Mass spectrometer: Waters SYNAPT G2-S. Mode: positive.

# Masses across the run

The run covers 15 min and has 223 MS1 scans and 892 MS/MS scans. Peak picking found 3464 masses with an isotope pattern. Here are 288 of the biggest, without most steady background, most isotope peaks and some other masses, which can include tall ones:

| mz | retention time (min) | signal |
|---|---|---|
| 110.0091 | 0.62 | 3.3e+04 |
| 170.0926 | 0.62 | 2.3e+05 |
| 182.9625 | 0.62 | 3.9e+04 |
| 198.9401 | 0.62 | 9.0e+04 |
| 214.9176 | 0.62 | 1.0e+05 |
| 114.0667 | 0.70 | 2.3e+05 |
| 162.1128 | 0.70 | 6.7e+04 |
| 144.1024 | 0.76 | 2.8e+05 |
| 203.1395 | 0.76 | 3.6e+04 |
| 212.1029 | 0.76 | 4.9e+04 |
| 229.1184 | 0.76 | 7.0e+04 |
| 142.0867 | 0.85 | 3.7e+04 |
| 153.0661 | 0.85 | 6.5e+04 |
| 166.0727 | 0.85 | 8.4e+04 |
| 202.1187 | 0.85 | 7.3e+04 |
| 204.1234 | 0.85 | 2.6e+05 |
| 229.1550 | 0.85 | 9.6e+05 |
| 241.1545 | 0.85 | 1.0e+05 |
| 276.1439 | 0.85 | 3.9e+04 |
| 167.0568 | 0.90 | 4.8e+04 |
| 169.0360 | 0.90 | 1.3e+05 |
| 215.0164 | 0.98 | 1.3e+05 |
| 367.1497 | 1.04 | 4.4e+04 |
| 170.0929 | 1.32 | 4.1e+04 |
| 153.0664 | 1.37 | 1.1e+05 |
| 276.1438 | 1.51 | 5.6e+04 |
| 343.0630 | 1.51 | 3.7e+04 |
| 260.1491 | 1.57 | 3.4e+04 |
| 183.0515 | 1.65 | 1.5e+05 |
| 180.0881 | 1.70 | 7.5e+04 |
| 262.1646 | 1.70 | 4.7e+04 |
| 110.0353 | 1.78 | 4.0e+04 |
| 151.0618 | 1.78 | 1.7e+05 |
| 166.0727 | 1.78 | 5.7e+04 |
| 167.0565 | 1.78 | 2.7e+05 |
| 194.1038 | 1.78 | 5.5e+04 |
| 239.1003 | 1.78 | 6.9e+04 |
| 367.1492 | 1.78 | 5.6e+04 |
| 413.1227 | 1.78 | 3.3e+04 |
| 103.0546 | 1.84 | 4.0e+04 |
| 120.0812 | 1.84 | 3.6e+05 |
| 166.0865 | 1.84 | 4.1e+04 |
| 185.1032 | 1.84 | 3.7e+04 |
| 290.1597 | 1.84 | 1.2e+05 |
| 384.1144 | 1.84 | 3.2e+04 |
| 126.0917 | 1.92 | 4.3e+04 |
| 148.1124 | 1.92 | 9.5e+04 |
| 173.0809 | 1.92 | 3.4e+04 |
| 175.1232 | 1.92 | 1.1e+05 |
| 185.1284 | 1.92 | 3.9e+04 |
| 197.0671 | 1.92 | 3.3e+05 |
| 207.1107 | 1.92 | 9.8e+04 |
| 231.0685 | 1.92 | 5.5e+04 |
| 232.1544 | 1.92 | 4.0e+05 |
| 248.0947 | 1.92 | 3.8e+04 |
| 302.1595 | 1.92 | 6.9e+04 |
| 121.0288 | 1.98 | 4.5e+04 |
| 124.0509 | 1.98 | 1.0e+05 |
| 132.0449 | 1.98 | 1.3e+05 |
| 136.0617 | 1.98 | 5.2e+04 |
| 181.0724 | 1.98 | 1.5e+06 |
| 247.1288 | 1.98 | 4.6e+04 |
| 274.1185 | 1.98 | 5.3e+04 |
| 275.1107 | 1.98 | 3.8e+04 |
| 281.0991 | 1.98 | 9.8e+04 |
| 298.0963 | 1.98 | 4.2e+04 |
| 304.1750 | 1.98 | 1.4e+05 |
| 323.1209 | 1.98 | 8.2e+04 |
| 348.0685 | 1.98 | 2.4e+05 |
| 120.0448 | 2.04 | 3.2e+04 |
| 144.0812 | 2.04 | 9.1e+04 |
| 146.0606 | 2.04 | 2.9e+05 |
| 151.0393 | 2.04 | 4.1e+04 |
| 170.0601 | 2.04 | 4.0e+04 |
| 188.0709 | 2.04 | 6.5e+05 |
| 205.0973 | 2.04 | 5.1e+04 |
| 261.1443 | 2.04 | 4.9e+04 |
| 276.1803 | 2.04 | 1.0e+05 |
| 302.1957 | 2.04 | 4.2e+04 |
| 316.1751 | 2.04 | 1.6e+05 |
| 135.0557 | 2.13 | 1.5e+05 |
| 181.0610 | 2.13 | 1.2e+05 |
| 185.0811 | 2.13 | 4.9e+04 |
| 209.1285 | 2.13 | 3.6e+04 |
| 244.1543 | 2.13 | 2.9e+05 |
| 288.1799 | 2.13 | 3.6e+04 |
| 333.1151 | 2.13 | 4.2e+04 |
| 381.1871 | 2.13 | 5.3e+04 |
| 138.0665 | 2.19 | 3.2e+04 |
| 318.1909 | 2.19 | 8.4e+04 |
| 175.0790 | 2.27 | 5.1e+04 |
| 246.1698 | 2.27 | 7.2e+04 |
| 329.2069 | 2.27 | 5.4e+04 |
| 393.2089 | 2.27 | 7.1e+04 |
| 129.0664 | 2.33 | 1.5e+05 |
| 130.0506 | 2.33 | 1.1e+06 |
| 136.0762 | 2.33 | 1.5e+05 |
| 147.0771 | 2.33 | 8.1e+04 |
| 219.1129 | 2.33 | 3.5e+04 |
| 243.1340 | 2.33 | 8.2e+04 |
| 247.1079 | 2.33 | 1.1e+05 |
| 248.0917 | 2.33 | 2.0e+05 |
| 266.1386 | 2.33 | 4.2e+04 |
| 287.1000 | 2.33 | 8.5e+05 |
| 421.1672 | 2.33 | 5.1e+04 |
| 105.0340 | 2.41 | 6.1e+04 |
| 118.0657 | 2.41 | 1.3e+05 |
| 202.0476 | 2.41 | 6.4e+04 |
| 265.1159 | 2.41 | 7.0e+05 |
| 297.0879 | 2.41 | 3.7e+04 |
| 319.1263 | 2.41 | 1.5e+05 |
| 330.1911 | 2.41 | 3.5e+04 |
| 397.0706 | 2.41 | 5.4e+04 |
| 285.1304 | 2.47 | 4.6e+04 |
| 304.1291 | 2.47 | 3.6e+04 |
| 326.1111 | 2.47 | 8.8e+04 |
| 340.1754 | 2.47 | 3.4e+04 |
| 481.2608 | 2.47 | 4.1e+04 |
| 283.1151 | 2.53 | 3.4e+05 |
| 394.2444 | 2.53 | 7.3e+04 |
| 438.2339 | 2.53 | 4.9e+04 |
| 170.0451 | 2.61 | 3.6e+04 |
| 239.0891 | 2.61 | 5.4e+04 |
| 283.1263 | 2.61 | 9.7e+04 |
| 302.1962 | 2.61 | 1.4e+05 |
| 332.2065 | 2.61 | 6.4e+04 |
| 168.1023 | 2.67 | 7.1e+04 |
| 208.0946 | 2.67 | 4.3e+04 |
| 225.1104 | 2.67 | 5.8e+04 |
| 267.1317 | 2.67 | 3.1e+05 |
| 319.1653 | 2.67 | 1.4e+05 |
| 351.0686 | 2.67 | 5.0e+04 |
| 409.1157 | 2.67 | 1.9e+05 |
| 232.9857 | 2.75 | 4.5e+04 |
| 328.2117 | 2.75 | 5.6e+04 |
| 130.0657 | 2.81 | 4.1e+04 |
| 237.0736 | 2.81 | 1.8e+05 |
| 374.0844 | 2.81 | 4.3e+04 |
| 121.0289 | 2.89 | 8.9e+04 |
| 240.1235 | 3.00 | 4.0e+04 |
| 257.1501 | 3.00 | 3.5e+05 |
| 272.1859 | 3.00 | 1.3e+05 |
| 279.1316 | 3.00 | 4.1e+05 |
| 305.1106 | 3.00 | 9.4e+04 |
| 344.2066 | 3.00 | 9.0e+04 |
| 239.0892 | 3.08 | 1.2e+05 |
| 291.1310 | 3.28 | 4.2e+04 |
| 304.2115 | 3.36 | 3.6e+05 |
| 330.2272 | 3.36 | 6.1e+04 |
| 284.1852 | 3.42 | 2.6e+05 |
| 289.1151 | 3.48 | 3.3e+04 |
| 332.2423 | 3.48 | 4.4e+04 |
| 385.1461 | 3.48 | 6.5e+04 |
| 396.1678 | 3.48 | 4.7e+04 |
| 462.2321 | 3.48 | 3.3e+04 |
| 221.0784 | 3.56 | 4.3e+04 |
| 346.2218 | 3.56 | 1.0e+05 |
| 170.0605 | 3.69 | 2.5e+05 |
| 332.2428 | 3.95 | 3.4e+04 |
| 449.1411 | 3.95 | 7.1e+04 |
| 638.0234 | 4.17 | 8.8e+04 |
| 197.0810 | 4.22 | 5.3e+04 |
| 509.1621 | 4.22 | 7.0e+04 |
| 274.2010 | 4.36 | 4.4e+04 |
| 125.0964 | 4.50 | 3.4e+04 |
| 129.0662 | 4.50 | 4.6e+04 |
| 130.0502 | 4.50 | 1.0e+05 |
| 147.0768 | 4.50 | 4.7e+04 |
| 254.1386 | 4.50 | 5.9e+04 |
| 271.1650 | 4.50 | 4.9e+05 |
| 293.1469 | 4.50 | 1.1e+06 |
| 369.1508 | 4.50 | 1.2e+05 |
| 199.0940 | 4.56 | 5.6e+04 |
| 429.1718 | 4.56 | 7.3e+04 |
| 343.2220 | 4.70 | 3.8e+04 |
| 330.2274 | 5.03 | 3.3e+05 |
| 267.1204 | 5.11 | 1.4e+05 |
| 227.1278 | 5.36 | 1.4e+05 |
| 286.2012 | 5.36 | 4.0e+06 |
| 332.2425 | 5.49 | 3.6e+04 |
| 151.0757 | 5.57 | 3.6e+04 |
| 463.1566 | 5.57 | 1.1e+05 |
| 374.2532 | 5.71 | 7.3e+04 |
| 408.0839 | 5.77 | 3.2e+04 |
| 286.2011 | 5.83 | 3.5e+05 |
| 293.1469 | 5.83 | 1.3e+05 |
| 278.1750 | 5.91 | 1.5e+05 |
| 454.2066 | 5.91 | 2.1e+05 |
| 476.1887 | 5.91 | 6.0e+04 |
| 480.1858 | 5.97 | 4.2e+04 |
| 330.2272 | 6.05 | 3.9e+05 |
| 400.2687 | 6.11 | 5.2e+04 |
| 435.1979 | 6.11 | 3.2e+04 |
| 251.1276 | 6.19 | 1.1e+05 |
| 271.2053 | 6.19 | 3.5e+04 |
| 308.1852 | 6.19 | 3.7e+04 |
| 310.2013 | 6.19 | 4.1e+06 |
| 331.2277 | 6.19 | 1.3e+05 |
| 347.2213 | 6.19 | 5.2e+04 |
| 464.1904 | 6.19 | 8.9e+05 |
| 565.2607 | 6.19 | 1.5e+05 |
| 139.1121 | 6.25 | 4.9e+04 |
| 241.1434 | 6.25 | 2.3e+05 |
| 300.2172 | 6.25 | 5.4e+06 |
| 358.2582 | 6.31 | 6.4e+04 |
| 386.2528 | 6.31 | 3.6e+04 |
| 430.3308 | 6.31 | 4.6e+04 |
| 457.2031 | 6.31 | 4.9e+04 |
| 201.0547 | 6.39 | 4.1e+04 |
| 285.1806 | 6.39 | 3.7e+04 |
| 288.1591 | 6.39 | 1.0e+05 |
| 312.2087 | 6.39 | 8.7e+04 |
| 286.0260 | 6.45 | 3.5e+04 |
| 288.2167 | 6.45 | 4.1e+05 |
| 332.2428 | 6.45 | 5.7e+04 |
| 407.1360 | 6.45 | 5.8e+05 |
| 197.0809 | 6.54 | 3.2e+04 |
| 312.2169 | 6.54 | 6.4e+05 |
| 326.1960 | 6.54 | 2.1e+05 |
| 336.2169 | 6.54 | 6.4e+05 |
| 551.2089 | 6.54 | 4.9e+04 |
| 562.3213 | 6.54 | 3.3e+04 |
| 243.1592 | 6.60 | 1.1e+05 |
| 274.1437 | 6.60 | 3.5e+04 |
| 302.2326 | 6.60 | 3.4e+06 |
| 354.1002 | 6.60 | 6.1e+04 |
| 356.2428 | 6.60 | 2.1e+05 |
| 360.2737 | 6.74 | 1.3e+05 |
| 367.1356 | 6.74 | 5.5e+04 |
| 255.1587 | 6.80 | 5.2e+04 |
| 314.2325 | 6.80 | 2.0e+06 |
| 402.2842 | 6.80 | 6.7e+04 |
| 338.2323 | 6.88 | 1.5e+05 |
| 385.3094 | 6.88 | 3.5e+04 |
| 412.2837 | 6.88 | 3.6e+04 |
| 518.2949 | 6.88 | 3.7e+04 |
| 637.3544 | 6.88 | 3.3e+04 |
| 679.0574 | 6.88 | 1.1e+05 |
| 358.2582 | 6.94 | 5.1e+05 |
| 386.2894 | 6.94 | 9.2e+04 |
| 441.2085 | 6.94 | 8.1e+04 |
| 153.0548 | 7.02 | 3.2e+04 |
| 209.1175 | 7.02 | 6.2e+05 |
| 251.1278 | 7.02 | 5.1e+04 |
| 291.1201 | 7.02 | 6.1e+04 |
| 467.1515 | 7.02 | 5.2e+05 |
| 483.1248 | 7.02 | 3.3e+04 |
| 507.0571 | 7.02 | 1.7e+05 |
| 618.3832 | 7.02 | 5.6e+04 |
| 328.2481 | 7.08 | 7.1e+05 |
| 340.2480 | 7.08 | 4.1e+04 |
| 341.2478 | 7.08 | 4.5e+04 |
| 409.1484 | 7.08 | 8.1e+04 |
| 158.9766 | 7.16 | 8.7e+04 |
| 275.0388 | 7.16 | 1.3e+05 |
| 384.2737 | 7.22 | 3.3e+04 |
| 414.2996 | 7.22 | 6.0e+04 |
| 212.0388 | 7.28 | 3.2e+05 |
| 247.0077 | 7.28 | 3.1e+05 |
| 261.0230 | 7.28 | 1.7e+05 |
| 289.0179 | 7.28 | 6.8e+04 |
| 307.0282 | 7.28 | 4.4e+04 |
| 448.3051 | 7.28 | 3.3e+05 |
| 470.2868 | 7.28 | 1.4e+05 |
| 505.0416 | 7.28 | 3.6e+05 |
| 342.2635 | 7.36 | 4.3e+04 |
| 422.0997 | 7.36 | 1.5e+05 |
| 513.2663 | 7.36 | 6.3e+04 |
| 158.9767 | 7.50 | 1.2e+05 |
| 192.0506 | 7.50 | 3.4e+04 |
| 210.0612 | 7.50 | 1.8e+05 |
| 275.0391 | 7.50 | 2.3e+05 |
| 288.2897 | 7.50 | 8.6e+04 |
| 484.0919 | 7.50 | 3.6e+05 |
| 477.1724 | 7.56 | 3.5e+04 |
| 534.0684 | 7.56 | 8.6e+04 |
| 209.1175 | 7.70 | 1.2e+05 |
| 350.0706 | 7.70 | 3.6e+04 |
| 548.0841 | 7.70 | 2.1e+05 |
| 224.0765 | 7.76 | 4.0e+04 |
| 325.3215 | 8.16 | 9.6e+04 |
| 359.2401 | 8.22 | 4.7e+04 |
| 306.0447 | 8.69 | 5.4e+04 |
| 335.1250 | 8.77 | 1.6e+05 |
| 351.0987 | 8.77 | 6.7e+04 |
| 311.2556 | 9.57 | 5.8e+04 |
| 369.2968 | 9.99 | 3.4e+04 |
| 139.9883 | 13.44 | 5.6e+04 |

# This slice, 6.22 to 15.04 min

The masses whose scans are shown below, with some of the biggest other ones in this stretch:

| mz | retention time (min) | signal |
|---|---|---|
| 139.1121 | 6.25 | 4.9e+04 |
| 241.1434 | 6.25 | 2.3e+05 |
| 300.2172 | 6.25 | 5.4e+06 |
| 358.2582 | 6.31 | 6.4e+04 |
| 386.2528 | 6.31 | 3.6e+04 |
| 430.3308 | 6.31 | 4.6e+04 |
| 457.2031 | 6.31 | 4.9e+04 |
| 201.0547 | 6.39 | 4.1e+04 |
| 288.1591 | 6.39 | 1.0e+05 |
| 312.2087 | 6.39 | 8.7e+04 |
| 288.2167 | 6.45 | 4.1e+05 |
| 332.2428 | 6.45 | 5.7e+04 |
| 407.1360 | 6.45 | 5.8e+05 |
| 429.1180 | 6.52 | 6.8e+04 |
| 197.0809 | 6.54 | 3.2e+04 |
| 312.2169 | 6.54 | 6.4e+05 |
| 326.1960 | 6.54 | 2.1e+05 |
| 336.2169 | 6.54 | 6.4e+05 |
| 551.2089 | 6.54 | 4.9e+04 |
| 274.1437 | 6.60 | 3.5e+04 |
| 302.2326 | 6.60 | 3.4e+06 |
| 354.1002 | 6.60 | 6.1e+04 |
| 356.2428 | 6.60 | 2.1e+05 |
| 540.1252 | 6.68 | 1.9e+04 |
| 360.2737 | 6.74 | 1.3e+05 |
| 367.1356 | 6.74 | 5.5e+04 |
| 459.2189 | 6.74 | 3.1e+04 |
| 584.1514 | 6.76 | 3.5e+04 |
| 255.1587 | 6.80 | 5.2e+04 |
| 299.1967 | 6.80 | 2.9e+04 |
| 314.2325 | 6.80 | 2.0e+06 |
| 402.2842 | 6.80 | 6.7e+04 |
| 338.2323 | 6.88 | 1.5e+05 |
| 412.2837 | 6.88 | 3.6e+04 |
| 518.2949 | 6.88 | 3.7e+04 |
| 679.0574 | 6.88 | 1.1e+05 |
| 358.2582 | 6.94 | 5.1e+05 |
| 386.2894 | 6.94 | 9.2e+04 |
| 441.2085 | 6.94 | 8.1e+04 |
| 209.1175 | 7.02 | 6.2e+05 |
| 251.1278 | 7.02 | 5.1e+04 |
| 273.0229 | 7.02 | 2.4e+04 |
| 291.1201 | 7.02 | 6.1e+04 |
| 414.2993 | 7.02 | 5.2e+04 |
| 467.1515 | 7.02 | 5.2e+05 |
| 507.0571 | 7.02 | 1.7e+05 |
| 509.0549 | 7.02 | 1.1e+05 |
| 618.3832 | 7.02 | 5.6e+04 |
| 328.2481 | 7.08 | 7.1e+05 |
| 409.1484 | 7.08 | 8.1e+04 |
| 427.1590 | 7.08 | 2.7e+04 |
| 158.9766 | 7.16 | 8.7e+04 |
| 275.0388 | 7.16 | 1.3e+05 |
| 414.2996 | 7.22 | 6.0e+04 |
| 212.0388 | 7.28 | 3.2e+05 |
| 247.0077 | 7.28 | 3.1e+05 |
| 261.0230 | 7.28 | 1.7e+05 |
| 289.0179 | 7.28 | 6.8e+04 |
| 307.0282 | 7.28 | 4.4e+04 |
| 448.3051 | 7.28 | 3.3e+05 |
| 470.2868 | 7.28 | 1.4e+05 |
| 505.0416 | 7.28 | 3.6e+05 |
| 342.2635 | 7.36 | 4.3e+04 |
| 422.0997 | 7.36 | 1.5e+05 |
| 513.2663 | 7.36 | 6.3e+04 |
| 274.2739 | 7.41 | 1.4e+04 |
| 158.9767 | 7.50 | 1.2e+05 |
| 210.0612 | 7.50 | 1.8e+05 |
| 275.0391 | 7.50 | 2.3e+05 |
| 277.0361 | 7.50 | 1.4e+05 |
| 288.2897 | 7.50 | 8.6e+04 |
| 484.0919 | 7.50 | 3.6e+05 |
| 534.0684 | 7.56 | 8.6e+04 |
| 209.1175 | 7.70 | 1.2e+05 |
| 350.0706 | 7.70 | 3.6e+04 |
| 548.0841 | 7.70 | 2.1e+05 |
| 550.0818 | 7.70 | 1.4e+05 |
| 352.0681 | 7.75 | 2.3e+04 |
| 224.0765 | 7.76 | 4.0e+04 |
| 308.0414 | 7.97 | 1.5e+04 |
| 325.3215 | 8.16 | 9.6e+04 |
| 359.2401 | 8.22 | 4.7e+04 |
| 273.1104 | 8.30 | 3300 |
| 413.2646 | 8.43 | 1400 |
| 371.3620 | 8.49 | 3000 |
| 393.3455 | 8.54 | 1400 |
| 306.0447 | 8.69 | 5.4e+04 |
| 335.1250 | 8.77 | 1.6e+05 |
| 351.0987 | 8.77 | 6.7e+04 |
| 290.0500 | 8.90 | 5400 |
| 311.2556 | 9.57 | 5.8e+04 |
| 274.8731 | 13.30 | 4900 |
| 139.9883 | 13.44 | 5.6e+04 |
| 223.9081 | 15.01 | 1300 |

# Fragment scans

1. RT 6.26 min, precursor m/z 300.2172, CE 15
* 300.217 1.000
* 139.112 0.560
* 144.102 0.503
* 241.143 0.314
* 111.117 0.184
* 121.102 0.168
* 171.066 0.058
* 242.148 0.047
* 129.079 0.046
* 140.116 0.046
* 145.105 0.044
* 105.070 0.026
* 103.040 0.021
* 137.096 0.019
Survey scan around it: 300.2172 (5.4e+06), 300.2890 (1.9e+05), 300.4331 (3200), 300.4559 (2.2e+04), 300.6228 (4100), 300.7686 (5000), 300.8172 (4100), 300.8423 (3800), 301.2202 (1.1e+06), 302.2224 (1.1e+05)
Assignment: The ion is C16H30NO4+. Estimated probability 1.00. Class: Fatty Acyls.
Peak formulas, by exact mass:
- 105.070: C8H9+
- 111.117: C8H15+
- 121.102: C9H13+
- 139.112: C9H15O+
- 144.102: C7H14NO2+
- 171.066: C8H11O4+
- 241.143: C13H21O4+ (C3H9N lost)
- 300.217: C16H30NO4+ (precursor)

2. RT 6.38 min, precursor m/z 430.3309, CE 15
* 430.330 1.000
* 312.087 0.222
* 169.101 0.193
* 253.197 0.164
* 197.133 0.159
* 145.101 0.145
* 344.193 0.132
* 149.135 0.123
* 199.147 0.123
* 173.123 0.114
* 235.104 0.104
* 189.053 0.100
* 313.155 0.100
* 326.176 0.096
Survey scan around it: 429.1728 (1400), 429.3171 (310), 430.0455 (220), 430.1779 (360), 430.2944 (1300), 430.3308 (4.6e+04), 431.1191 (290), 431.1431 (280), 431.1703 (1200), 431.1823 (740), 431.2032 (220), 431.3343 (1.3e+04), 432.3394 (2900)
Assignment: Best ion formula, uncertain: C27H44NO3+.

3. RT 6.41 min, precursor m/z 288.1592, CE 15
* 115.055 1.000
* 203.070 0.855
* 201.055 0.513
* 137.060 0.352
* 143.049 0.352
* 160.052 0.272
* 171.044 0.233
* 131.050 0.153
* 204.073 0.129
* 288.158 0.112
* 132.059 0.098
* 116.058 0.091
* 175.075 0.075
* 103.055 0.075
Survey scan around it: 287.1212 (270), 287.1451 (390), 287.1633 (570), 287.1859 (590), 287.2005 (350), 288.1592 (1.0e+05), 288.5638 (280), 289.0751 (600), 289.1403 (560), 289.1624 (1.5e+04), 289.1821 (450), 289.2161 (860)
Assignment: The ion is C17H22NO3+. Estimated probability 0.97.
Peak formulas, by exact mass:
- 103.055: C8H7+
- 115.055: C9H7+
- 131.050: C9H7O+
- 137.060: C8H9O2+
- 143.049: C10H7O+
- 171.044: C11H7O2+
- 175.075: C11H11O2+
- 201.055: C12H9O3+ (C5H13N lost)
- 203.070: C12H11O3+ (C5H11N lost)
- 288.158: C17H22NO3+ (precursor)

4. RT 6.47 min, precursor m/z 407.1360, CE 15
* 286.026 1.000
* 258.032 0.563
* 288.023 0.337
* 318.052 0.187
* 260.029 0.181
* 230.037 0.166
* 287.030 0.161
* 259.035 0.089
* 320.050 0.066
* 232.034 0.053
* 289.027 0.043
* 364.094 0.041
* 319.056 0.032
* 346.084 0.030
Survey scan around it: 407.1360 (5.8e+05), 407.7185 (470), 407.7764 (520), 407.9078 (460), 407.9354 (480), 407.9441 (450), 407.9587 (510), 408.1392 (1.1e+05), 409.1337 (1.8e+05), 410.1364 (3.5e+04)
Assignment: [M+H]+ of C20H23ClN2O5. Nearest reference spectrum Amlodipine metabolite M9, CCOC(=O)c1c(COCCN)nc(C)c(C(=O)OC)c1-c1ccccc1Cl; the fit is partial, so an isomer is as likely.
Peak formulas, by exact mass:
- 230.037: C13H9ClNO+
- 258.032: C14H9ClNO2+

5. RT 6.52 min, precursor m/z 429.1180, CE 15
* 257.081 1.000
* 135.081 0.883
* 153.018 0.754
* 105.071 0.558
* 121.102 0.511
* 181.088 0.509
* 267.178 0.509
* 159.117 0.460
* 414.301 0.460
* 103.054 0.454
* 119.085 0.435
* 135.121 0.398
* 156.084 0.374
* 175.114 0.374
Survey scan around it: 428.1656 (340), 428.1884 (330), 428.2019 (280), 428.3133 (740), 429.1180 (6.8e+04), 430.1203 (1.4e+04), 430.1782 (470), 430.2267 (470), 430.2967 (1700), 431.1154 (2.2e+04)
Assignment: Best ion formula, uncertain: C20H22NaO9+. This scan alone may not settle the call.

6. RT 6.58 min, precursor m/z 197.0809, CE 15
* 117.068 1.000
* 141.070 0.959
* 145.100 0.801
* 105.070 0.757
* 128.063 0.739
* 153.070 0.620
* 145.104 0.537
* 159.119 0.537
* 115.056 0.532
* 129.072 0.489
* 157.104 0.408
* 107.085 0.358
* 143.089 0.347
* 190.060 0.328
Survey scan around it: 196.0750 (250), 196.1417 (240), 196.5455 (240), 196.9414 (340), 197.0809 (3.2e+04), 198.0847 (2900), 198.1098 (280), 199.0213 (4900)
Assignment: Best ion formula, uncertain: C10H13O4+. Much of the strong signal is not assigned to this ion.

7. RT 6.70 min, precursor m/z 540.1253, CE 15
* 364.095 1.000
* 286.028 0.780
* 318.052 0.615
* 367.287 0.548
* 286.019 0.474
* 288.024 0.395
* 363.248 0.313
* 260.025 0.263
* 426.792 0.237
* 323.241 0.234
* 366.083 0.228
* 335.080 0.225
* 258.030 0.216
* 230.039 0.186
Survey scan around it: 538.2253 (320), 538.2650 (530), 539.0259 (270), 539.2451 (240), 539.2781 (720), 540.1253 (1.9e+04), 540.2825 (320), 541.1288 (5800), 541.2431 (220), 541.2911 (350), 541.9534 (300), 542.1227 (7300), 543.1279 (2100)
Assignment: Ion C24H27ClNO11+, likely [M+H]+ of C24H26ClNO11; structure open. Estimated probability 0.90. Class: Organooxygen compounds. This scan alone may not settle the call.
Peak formulas, by exact mass:
- 230.039: C13H9ClNO+
- 286.019: C10H8NO9+
- 318.052: C16H13ClNO4+
- 364.095: C18H19ClNO5+
Ranked candidates for C24H26ClNO11 [M+H]+:
- 14% CCOC(=O)c1c(COC2OC(C(=O)O)C(O)C(O)C2O)nc(C)c(C(=O)OC)c1-c1ccccc1Cl (in silico)
- 86% none of these

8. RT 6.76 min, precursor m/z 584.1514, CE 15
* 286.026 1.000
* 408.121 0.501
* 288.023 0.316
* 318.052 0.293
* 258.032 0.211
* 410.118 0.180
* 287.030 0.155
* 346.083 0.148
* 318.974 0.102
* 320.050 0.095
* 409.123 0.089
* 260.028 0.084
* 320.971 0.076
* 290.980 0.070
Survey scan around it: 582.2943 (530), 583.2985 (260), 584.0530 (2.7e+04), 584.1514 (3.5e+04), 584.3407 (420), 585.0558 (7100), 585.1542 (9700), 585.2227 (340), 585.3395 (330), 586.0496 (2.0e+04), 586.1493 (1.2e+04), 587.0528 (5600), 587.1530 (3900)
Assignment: Ion C26H31ClNO12+, likely [M+H]+ of C26H30ClNO12; structure open. Estimated probability 0.94.
Peak formulas, by exact mass:
- 258.032: C14H9ClNO2+
- 286.026: C15H9ClNO3+
- 318.052: C16H13ClNO4+
- 346.083: C18H17ClNO4+
- 408.121: C20H23ClNO6+
- 410.118: C23H21ClNO4+
Ranked candidates for C26H30ClNO12 [M+H]+:
- 11% CCOC(=O)c1c(COCCOC2OC(C(=O)O)C(O)C(O)C2O)nc(C)c(C(=O)OC)c1-c1ccccc1Cl (in silico)
- 89% none of these

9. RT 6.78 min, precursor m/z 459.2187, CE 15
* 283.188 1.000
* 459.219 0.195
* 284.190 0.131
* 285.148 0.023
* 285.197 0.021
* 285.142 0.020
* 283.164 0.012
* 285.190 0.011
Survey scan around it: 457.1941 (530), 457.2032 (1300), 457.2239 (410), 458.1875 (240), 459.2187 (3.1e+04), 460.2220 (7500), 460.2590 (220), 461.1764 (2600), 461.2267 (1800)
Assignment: Ion C20H36NaO10+, likely [M+Na]+ of C20H36O10; structure open. Estimated probability 0.97. Class: Fatty Acyls.
Peak formulas, by exact mass:
- 283.188: C14H28NaO4+
- 459.219: C20H36NaO10+ (precursor)

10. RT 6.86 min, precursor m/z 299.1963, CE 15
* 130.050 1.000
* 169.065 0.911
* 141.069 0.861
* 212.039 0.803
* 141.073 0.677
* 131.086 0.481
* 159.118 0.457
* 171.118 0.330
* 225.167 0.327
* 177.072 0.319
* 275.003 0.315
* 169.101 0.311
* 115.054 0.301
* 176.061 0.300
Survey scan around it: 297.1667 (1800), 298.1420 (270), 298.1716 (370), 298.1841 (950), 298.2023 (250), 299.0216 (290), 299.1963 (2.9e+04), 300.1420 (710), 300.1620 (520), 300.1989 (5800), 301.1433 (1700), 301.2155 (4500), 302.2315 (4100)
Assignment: Low-mass fragments fit 131.086 C10H11+, 130.050 C5H8NO3+.

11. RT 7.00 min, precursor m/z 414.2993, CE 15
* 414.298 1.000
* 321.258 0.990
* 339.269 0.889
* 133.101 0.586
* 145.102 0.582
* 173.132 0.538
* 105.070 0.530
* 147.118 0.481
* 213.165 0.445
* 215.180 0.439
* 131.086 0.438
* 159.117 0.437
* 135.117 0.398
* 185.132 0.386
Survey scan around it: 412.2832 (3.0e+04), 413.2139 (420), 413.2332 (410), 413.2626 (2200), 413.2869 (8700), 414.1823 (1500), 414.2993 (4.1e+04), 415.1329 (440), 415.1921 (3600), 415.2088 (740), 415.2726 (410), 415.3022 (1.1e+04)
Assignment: The ion is C26H40NO3+. Estimated probability 1.00. Class: Steroids and steroid derivatives.
Peak formulas, by exact mass:
- 105.070: C8H9+
- 131.086: C10H11+
- 133.101: C10H13+
- 135.117: C10H15+
- 145.102: C11H13+
- 147.118: C11H15+
- 159.117: C12H15+
- 173.132: C13H17+
- 185.132: C14H17+
- 213.165: C16H21+
- 215.180: C16H23+
- 321.258: C24H33+ (C2H7NO3 lost)
- 339.269: C24H35O+ (C2H5NO2 lost)
- 414.298: C26H40NO3+ (precursor)

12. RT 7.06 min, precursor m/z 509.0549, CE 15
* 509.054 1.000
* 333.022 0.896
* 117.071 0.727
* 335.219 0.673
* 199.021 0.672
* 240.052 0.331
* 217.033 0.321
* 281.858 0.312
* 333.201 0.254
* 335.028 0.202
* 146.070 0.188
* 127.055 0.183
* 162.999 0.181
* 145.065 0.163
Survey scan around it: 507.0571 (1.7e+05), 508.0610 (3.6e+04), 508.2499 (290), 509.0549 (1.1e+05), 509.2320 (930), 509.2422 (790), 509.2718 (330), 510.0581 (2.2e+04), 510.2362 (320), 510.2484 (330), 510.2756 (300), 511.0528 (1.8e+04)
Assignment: Losses from the precursor: C6H8O6 to 333.022. Low-mass fragments fit 127.055 C10H7+, 117.071 C9H9+.

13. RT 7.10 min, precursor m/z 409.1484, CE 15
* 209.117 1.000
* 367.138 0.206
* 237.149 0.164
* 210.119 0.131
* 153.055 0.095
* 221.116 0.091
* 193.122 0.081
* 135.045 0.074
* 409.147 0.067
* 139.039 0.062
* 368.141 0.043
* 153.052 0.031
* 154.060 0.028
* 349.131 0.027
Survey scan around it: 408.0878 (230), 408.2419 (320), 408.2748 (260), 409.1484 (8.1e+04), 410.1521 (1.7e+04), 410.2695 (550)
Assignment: The ion is C20H25O9+. Another ion of the same compound would help confirm this. Estimated probability 0.92.
Peak formulas, by exact mass:
- 135.045: C8H7O2+
- 139.039: C7H7O3+
- 153.055: C8H9O3+
- 193.122: C12H17O2+
- 209.117: C12H17O3+
- 221.116: C13H17O3+
- 237.149: C14H21O3+
- 367.138: C18H23O8+ (C2H2O lost)
- 409.147: C20H25O9+ (precursor)

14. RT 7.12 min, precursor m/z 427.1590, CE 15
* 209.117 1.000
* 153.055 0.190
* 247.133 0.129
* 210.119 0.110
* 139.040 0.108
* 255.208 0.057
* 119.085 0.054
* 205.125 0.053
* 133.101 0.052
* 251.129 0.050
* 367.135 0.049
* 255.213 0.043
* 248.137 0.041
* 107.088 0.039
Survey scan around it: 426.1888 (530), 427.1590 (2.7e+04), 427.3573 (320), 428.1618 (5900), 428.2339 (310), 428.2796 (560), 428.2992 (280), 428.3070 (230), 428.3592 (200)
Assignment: The ion is C20H27O10+. Estimated probability 0.94.
Peak formulas, by exact mass:
- 119.085: C9H11+
- 133.101: C10H13+
- 139.040: C7H7O3+
- 153.055: C8H9O3+
- 209.117: C12H17O3+
- 247.133: C15H19O3+
- 251.129: C14H19O4+

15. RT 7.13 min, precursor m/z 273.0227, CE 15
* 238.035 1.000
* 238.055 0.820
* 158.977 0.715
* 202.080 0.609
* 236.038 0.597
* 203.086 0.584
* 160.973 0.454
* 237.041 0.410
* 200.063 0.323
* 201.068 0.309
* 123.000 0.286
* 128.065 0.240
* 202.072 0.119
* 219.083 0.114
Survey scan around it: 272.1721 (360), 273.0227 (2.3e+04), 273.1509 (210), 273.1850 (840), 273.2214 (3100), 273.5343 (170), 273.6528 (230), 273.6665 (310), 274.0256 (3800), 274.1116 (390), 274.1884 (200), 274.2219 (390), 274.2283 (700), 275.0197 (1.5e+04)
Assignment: Best ion formula, uncertain: C16H11Cl2+. Much of the strong signal is not assigned to this ion.

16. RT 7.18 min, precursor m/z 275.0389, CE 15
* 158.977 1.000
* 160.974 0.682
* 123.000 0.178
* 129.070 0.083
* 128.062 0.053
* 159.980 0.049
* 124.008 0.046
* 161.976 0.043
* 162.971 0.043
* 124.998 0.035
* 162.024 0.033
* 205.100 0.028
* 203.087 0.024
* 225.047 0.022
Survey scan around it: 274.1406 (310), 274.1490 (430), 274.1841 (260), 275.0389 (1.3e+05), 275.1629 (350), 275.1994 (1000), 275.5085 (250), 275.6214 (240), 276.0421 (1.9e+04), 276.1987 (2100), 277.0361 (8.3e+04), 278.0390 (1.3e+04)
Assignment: Best ion formula, uncertain: C16H13Cl2+. Estimated probability 0.65.
Peak formulas, by exact mass:
- 123.000: C7H4Cl+
- 129.070: C10H9+
- 158.977: C7H5Cl2+

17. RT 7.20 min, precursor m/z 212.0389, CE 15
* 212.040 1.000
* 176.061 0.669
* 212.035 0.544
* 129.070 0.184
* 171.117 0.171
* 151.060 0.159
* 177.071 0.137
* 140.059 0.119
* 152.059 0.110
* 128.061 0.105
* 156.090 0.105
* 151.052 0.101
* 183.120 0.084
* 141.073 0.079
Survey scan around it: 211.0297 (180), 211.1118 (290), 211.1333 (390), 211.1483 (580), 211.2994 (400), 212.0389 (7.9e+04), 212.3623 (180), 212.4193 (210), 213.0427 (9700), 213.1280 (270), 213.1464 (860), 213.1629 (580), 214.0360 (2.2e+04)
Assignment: No annotation.

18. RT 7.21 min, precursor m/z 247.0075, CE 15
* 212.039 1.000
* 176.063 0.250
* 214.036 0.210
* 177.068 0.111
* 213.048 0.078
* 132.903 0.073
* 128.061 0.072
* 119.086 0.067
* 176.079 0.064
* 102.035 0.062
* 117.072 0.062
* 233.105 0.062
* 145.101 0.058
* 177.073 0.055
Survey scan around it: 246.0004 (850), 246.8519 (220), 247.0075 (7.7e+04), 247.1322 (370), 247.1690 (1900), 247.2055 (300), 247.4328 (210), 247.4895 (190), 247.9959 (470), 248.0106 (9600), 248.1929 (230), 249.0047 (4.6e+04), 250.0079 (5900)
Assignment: Ranked ion formulas (unconfirmed): C14H9Cl2+, score 0.10.

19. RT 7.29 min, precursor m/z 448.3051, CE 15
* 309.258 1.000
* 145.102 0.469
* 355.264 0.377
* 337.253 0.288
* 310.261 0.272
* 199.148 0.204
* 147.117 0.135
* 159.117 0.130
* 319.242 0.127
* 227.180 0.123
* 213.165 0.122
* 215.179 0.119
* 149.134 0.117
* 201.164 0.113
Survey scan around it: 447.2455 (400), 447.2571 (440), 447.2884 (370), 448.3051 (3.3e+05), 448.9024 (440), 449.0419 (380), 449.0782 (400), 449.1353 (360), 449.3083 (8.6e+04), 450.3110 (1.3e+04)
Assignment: The ion is C26H42NO5+. Estimated probability 1.00. Class: Steroids and steroid derivatives.
Peak formulas, by exact mass:
- 145.102: C11H13+
- 147.117: C11H15+
- 149.134: C11H17+
- 159.117: C12H15+
- 199.148: C15H19+
- 201.164: C15H21+
- 213.165: C16H21+
- 215.179: C16H23+
- 227.180: C17H23+
- 309.258: C23H33+
- 319.242: C24H31+
- 337.253: C24H33O+
- 355.264: C24H35O2+ (C2H7NO3 lost)

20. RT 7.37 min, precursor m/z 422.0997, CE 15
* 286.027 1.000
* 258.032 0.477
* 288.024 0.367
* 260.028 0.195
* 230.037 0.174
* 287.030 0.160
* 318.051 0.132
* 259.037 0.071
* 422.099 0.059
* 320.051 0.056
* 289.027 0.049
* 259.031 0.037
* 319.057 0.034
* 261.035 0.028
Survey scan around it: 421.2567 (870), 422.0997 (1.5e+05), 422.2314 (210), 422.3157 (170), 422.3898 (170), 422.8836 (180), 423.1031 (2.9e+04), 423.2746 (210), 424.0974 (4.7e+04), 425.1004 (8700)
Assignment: Likely O-Des[2-aminoethyl]-O-carboxymethyl dehydroamlodipine, CCOC(=O)c1c(COCC(=O)O)nc(C)c(C(=O)OC)c1-c1ccccc1Cl (C20H20ClNO7, [M+H]+). Estimated probability 0.88. Class: Benzene and substituted derivatives.
Peak formulas, by exact mass:
- 230.037: C13H9ClNO+
- 258.032: C14H9ClNO2+
- 286.027: C15H9ClNO3+
- 320.051: C12H15ClNO7+
- 422.099: C20H21ClNO7+ (precursor)
Ranked candidates for C20H20ClNO7 [M+H]+:
- 88% O-Des[2-aminoethyl]-O-carboxymethyl dehydroamlodipine, CCOC(=O)c1c(COCC(=O)O)nc(C)c(C(=O)OC)c1-c1ccccc1Cl
- 12% none of these

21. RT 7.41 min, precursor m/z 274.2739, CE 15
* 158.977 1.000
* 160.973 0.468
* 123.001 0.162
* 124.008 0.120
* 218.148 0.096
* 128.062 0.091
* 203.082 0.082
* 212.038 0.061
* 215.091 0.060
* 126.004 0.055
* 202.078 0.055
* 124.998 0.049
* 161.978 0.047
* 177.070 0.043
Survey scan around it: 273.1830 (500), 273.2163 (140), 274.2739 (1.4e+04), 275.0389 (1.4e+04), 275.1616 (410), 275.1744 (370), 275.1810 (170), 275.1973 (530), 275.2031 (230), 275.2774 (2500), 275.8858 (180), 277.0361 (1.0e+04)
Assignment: Best ion formula, uncertain: C16H36NO2+. Much of the strong signal is not assigned to this ion.

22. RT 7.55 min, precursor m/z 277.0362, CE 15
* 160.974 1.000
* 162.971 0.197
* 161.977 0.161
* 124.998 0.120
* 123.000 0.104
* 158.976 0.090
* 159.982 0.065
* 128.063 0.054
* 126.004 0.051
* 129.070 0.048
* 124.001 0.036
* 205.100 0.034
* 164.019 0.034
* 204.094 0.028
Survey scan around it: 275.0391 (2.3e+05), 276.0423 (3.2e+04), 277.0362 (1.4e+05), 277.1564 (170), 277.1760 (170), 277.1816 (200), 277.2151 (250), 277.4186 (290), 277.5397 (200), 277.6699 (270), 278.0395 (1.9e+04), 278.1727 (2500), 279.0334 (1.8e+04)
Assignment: Reads as inorganic or metal-containing ion. Estimated probability 0.80.

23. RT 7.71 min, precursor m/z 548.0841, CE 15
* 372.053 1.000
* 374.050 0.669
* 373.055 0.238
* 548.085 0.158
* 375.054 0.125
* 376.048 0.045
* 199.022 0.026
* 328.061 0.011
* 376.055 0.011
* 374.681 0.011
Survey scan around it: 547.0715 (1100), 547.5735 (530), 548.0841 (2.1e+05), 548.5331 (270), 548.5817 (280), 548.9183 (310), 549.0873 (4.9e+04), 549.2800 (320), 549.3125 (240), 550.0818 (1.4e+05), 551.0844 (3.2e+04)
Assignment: Losses from the precursor: C6H8O6 to 372.053. Ranked ion formulas (unconfirmed): C27H18NO12+, score 0.15; C18H27ClNO14S+, score 0.09.

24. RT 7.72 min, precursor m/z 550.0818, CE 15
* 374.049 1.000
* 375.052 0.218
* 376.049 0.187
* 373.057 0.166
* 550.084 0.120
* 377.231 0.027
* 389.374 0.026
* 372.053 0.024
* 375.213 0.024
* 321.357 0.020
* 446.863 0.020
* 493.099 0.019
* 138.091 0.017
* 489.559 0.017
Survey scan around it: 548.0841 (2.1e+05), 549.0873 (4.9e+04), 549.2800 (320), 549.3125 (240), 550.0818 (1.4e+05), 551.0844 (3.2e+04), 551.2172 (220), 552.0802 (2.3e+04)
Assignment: Losses from the precursor: C6H8O6 to 374.049. Ranked ion formulas (unconfirmed): C23H20NO15+, score 0.21.

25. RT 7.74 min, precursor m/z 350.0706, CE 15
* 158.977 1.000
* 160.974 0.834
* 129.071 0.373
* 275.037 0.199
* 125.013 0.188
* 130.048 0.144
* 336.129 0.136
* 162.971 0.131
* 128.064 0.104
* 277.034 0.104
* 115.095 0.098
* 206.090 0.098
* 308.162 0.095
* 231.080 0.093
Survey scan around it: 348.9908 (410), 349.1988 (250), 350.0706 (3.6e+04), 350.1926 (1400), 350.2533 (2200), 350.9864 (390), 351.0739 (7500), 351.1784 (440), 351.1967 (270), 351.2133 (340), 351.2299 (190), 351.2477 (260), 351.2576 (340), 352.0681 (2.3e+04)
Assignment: Best ion formula, uncertain: C18H18Cl2NO2+. Estimated probability 0.81.
Peak formulas, by exact mass:
- 129.071: C10H9+
- 158.977: C7H5Cl2+
- 162.971: C6H5Cl2O+
- 275.037: C16H13Cl2+ (C2H5NO2 lost)

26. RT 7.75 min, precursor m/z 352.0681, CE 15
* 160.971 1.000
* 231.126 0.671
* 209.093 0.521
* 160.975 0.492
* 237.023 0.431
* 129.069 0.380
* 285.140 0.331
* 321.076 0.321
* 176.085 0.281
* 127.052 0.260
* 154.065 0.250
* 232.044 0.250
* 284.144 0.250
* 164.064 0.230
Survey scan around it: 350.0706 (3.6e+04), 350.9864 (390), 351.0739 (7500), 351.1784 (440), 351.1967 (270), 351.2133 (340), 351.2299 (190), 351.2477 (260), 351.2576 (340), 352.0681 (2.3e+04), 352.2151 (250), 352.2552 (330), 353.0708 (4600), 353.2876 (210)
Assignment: Best ion formula, uncertain: C18H18Cl2NO2+. What was isolated is the M+2 isotope of that ion.

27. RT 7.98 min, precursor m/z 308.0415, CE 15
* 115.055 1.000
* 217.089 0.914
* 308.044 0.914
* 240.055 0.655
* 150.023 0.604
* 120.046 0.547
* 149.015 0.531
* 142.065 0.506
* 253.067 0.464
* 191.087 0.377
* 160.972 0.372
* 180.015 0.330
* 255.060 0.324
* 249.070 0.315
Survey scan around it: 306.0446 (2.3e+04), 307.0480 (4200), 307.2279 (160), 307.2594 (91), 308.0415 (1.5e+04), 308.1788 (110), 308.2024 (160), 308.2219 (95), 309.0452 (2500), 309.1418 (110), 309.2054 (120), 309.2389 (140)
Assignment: Low-mass fragments fit 142.065 C10H8N+, 115.055 C9H7+.

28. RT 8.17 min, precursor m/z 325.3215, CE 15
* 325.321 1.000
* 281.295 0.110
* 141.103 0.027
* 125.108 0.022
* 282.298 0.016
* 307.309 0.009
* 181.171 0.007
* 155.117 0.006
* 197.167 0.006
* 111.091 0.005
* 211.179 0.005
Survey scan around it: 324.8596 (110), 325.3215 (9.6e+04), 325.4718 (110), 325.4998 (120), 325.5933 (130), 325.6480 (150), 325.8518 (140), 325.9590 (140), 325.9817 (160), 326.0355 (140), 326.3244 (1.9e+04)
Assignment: Ion C20H41N2O+, likely [M+H]+ of C20H40N2O; structure open. Estimated probability 0.84.
Peak formulas, by exact mass:
- 111.091: C6H11N2+
- 125.108: C7H13N2+
- 141.103: C7H13N2O+
- 155.117: C8H15N2O+
- 181.171: C11H21N2+
- 211.179: C12H23N2O+
- 281.295: C18H37N2+ (C2H4O lost)
- 307.309: C20H39N2+ (H2O lost)
- 325.321: C20H41N2O+ (precursor)
Ranked candidates for C20H40N2O [M+H]+:
- 15% 2-(2-pentadecyl-4,5-dihydroimidazol-1-yl)ethanol, CCCCCCCCCCCCCCCC1=NCCN1CCO
- 85% none of these

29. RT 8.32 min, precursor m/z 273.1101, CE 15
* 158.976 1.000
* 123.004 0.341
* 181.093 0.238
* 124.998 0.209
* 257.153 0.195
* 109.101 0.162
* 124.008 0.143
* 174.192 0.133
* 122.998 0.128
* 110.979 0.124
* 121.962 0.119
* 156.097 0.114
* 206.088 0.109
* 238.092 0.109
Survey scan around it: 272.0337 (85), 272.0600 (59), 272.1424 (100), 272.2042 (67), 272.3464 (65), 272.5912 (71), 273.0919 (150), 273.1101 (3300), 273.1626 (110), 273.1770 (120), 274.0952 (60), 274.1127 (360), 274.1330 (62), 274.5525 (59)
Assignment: Low-mass fragments fit 109.101 C8H13+.

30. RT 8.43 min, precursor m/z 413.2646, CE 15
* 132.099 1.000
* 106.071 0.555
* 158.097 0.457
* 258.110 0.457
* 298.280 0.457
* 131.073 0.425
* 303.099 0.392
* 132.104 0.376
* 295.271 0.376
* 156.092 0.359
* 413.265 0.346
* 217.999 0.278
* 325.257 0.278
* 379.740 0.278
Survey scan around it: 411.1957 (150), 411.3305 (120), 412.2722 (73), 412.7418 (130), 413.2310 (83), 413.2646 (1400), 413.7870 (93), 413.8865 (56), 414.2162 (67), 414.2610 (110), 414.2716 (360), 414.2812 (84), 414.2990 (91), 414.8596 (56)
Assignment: Low-mass fragments fit 158.097 C11H12N+.

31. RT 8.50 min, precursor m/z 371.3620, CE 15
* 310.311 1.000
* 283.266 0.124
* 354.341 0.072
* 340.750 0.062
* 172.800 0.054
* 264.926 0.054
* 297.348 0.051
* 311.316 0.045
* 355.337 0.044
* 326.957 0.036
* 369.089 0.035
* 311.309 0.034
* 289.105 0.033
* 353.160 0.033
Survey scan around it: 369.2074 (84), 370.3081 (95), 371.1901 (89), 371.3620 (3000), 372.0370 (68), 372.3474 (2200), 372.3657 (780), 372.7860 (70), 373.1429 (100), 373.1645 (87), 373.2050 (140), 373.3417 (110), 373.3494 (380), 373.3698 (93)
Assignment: Best ion formula, uncertain: C22H47N2O2+. Estimated probability 0.89.
Peak formulas, by exact mass:
- 310.311: C20H40NO+ (C2H7NO lost)

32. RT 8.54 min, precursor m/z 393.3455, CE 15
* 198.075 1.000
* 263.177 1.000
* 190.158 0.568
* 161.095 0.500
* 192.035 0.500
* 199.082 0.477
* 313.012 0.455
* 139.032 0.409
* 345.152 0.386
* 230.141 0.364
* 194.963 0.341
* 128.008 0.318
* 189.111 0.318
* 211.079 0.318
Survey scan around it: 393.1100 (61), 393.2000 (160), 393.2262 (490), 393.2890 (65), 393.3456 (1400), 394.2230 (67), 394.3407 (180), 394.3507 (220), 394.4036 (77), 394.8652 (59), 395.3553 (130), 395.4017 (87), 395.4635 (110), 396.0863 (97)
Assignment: Best ion formula, uncertain: C22H46N2NaO2+. Another ion of the same compound would help confirm this. Much of the strong signal is not assigned to this ion.

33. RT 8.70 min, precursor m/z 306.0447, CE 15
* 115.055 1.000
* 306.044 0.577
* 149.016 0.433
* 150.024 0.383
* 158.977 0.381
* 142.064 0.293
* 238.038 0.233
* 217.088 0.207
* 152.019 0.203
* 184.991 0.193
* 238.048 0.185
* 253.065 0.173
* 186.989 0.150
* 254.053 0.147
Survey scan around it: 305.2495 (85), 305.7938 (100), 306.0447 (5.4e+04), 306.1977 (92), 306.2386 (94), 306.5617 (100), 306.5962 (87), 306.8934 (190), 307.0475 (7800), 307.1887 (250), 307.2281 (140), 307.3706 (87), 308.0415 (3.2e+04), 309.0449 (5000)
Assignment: Low-mass fragments fit 115.055 C9H7+.

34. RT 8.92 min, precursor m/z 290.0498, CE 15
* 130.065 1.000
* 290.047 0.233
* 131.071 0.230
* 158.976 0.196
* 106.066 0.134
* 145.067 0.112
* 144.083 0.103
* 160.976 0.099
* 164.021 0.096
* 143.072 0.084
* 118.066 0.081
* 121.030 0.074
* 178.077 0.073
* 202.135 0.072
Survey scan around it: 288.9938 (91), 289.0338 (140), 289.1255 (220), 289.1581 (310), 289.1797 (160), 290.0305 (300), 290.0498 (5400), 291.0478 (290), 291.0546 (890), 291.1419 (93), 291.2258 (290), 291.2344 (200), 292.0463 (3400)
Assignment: Low-mass fragments fit 130.065 C9H8N+, 118.066 C8H8N+, 106.066 C7H8N+.

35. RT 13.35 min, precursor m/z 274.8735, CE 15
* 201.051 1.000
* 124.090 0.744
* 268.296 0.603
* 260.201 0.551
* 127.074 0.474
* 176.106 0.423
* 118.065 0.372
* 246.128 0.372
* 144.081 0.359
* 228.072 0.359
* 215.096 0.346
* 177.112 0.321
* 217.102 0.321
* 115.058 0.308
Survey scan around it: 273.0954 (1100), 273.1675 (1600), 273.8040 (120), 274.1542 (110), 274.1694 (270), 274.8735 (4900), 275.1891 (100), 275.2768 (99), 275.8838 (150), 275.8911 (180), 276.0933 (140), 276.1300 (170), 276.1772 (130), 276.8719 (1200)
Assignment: No confident match or formula.

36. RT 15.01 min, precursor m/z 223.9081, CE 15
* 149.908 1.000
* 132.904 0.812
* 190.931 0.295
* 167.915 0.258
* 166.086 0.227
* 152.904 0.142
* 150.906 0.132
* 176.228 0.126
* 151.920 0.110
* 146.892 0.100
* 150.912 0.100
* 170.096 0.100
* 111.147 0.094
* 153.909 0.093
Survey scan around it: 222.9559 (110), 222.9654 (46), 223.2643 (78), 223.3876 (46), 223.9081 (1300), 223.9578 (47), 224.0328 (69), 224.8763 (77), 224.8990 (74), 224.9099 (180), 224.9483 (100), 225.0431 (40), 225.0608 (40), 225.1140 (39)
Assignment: Reads as inorganic or metal-containing ion. This scan alone may not settle the call. Estimated probability 0.78.

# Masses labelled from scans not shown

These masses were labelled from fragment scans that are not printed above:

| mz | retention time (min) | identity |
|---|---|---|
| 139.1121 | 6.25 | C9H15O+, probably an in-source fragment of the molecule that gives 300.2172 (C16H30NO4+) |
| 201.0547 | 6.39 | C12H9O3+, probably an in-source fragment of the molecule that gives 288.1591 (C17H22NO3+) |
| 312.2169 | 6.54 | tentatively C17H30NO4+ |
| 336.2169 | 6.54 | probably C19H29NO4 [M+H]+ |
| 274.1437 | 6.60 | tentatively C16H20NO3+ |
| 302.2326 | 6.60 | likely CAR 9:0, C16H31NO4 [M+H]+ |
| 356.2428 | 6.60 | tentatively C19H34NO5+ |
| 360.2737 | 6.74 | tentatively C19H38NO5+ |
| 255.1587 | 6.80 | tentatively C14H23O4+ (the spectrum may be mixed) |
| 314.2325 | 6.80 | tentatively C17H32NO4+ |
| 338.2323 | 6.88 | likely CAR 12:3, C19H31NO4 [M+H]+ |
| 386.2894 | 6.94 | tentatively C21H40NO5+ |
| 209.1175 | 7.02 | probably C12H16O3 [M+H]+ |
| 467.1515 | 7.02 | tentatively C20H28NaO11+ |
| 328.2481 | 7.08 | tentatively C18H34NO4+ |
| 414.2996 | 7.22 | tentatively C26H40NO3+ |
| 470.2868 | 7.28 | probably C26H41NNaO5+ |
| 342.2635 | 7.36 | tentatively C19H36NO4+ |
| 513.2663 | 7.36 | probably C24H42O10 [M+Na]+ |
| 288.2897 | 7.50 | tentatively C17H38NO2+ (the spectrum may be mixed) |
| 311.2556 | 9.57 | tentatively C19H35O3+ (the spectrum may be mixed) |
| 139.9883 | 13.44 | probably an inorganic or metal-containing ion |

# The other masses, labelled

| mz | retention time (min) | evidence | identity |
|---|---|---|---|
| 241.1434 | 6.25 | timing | probably an in-source fragment of the molecule that gives 300.2172 (C16H30NO4+) |
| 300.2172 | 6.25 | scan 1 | C16H30NO4+ |
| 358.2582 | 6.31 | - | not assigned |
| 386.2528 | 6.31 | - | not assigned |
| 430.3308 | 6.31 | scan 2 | tentatively C27H44NO3+ |
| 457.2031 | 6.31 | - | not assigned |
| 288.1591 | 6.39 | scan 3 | C17H22NO3+ |
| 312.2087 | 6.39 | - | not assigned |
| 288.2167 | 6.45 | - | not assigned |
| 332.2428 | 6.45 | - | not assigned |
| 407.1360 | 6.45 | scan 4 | tentatively Amlodipine metabolite M9 or an isomer, C20H23ClN2O5 [M+H]+ |
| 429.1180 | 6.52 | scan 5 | tentatively C20H22NaO9+ |
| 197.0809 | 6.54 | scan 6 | tentatively C10H13O4+ (the spectrum may be mixed) |
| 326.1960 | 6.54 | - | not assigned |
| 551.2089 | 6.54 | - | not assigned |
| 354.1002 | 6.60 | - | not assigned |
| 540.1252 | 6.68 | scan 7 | probably C24H26ClNO11 [M+H]+ |
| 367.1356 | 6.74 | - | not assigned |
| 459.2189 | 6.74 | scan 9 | probably C20H36O10 [M+Na]+ |
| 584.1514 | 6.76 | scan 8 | probably C26H30ClNO12 [M+H]+ |
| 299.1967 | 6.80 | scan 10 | not assigned |
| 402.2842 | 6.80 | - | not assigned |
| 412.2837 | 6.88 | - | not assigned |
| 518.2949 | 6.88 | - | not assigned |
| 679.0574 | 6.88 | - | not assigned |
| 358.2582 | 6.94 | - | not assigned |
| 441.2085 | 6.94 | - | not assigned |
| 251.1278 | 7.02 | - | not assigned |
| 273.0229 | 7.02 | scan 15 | tentatively C16H11Cl2+ (the spectrum may be mixed) |
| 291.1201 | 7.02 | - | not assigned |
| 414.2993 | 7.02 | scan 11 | C26H40NO3+ |
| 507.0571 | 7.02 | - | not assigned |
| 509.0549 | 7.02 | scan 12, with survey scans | probably an isotope peak of 507.0571 |
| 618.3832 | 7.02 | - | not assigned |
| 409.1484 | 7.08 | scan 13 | probably C20H25O9+ |
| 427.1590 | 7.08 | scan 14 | C20H27O10+ |
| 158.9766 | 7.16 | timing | probably an in-source fragment of the molecule that gives 275.0388 (tentatively C16H13Cl2+) |
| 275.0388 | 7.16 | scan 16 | tentatively C16H13Cl2+ |
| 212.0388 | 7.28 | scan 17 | not assigned |
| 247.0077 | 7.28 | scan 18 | not assigned |
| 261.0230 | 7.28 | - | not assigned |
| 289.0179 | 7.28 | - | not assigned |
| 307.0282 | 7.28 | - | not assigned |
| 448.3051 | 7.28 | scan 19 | C26H42NO5+ |
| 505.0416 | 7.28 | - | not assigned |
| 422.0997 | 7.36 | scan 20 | likely O-Des[2-aminoethyl]-O-carboxymethyl dehydroamlodipine, C20H20ClNO7 [M+H]+ |
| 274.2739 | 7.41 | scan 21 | tentatively C16H36NO2+ (the spectrum may be mixed) |
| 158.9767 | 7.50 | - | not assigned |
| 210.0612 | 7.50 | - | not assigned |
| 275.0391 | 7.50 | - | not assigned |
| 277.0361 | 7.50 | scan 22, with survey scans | probably an isotope peak of 275.0391 |
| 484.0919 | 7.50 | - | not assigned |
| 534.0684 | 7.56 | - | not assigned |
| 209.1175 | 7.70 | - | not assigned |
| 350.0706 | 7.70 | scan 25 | tentatively C18H18Cl2NO2+ |
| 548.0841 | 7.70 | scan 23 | not assigned |
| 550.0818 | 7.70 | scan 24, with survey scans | probably an isotope peak of 548.0841 |
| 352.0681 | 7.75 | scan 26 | perhaps an isotope peak of C18H18Cl2NO2+ |
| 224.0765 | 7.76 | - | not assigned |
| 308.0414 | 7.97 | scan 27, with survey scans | probably an isotope peak of 306.0446 |
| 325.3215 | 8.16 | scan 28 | probably C20H40N2O [M+H]+ |
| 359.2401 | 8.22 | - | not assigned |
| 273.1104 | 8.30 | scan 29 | not assigned |
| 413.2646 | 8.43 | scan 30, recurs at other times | not assigned (perhaps background, or a peak's tail) |
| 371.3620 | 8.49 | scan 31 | tentatively C22H47N2O2+ |
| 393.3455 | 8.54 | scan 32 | tentatively C22H46N2NaO2+ (the spectrum may be mixed) |
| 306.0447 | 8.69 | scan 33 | not assigned |
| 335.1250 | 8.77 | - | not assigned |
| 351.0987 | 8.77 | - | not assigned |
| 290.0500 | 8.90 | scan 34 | not assigned |
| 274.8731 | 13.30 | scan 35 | not assigned |
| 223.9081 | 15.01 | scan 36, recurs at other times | probably an inorganic or metal-containing ion (perhaps background, or a peak's tail) |